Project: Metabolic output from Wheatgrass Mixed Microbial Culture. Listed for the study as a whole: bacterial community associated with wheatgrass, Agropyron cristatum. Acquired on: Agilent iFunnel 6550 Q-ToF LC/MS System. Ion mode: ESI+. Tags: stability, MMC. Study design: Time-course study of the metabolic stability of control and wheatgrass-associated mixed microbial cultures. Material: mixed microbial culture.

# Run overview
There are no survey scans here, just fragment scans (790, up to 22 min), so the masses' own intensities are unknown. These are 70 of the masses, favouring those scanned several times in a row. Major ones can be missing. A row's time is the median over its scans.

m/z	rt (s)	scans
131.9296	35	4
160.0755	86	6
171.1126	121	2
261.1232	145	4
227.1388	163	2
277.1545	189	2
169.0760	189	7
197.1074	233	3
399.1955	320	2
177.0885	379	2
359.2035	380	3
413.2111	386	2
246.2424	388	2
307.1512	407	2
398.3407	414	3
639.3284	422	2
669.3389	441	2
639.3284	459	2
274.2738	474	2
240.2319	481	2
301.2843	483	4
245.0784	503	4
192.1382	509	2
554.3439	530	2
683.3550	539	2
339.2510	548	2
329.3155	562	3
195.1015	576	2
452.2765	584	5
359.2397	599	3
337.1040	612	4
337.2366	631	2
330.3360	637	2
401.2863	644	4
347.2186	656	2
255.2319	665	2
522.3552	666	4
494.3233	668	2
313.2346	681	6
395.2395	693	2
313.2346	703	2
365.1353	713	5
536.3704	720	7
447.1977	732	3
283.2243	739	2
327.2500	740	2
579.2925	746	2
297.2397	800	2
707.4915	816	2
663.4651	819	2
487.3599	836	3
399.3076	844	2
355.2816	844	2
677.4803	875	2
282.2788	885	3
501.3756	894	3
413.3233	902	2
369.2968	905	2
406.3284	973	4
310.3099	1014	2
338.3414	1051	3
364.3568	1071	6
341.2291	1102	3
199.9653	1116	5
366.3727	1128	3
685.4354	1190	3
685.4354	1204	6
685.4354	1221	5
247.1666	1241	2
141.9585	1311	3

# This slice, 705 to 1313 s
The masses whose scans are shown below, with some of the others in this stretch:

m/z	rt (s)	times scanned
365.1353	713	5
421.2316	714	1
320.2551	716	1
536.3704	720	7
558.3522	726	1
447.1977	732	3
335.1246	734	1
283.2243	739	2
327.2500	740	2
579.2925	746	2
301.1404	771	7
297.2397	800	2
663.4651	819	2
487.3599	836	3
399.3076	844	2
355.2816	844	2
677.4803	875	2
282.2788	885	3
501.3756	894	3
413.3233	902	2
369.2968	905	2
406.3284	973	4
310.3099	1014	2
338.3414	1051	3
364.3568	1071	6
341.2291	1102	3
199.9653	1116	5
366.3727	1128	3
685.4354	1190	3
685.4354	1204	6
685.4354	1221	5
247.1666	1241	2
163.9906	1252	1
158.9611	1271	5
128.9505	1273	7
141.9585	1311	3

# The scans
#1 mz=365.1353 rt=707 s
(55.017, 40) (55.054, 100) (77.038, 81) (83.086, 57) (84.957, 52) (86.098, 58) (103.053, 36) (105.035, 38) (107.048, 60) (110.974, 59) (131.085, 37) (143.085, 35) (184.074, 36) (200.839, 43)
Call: Low-mass fragments fit 143.085 C11H11+, 131.085 C10H11+, 103.053 C8H7+, 83.086 C6H11+, 77.038 C6H5+, 55.054 C4H7+, 55.017 C3H3O+. No formula scored well. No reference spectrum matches.

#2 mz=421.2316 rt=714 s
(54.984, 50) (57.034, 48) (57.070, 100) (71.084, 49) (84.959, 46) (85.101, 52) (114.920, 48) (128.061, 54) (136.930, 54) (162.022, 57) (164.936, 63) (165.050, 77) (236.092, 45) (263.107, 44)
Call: Low-mass fragments fit 85.101 C6H13+, 57.070 C4H9+, 57.034 C3H5O+. No formula scored well. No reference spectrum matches.

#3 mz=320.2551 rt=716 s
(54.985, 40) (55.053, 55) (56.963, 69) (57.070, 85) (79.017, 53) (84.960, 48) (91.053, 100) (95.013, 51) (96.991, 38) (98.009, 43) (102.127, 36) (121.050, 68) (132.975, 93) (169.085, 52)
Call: Low-mass fragments fit 102.127 C6H16N+, 95.013 C5H3O2+, 57.070 C4H9+, 55.053 C4H7+. No formula scored well. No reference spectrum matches.

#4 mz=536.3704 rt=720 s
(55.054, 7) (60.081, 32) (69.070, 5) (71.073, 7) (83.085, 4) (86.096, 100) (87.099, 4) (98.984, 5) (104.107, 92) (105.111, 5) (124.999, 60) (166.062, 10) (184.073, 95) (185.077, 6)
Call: Lipid: LPC 19:1 (C27H54NO7P, [M+H]+). The chain is known only by its carbons and double bonds.
Peaks: 55.054 = C4H7+; 60.081 = C3H10N+; 69.070 = C5H9+; 86.096 = C5H12N+; 98.984 = H4O4P+; 104.107 = C5H14NO+; 124.999 = C2H6O4P+; 166.062 = C5H13NO3P+; 184.073 = C5H15NO4P+

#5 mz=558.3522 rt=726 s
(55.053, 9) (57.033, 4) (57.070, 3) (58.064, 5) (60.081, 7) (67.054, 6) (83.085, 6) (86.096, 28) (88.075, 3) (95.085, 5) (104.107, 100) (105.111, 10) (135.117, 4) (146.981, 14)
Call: A weak lead: LPC 19:1, C27H54NO7P, [M+Na]+.
Peaks: 55.053 = C4H7+; 58.064 = C3H8N+; 60.081 = C3H10N+; 67.054 = C5H7+; 83.085 = C6H11+; 86.096 = C5H12N+; 95.085 = C7H11+; 104.107 = C5H14NO+; 146.981 = C2H5NaO4P+

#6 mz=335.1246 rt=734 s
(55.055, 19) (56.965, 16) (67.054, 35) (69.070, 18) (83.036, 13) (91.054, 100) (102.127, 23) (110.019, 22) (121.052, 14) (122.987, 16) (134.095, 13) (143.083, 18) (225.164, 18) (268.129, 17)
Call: Low-mass fragments fit 102.127 C6H16N+, 91.054 C7H7+, 69.070 C5H9+, 67.054 C5H7+. No formula scored well. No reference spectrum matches.

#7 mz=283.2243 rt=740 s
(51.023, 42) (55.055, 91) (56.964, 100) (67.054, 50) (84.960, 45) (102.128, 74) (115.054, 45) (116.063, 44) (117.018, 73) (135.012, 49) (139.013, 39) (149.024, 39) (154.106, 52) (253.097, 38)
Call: Low-mass fragments fit 102.128 C6H16N+, 67.054 C5H7+, 51.023 C4H3+. No formula scored well. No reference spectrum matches.

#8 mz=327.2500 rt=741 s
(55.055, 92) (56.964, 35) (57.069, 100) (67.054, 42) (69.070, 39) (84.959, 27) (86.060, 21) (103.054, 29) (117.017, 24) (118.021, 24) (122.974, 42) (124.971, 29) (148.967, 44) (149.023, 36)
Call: Low-mass fragments fit 103.054 C8H7+, 86.060 C4H8NO+, 69.070 C5H9+, 67.054 C5H7+, 57.069 C4H9+. No formula scored well. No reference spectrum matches.

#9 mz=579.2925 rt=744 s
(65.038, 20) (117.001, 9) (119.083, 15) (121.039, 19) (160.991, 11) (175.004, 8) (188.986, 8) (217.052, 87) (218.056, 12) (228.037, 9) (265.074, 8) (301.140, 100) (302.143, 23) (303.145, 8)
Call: Best ion formula, uncertain: C32H44NaO8+. This scan alone may not settle the call.

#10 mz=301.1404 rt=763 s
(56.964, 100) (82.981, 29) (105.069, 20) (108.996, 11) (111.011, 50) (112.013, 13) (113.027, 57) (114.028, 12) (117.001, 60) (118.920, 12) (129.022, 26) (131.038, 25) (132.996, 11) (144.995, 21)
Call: Best ion formula, uncertain: C16H22NaO4+. This scan alone may not settle the call. Much of the strong signal is not assigned to this ion.

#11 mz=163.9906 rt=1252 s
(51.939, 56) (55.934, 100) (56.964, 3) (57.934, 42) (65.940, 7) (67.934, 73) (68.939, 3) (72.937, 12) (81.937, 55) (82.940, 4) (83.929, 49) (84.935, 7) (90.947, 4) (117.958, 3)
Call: Likely inorganic or metal-containing ion.

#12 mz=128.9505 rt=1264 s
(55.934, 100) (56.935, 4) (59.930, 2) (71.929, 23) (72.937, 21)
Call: Likely inorganic or metal-containing ion.

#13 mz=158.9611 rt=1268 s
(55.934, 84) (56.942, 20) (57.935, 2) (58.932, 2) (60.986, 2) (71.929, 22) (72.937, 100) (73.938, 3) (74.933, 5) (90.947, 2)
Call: Likely inorganic or metal-containing ion.

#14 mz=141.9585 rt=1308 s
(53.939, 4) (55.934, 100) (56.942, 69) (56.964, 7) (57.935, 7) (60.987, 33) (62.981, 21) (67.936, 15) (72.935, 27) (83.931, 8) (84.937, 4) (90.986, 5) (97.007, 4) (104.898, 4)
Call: Likely inorganic or metal-containing ion.

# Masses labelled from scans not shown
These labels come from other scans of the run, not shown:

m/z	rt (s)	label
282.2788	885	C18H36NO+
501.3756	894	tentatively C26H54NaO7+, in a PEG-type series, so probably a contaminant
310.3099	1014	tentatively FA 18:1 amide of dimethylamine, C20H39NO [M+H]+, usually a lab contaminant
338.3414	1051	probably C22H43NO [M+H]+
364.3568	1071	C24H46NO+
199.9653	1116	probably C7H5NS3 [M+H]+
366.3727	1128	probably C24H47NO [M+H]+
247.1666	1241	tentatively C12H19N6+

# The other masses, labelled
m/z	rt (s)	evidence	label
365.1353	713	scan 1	unlabelled
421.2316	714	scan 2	unlabelled
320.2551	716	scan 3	unlabelled
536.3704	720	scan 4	LPC 19:1, C27H54NO7P [M+H]+
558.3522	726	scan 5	tentatively LPC 19:1, C27H54NO7P [M+Na]+
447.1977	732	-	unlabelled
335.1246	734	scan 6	unlabelled
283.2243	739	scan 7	unlabelled
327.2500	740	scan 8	unlabelled
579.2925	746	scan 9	tentatively C32H44NaO8+
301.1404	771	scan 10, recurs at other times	tentatively C16H22NaO4+ (the spectrum may be mixed) (perhaps background, or a peak's tail)
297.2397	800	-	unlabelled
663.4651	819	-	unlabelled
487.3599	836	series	likely a PEG-type polymer or detergent, one of a series with steps of C2H4O
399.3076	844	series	likely a PEG-type polymer or detergent, one of a series with steps of C2H4O
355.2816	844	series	likely a PEG-type polymer or detergent, one of a series with steps of C2H4O
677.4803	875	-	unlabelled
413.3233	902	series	likely a PEG-type polymer or detergent, one of a series with steps of C2H4O
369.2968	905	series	likely a PEG-type polymer or detergent, one of a series with steps of C2H4O
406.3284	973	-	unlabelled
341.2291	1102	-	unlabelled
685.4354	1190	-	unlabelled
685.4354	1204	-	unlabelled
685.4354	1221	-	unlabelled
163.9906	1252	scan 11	probably an inorganic or metal-containing ion
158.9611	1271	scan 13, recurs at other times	probably an inorganic or metal-containing ion (perhaps background, or a peak's tail)
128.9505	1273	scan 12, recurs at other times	probably an inorganic or metal-containing ion (perhaps background, or a peak's tail)
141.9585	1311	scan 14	probably an inorganic or metal-containing ion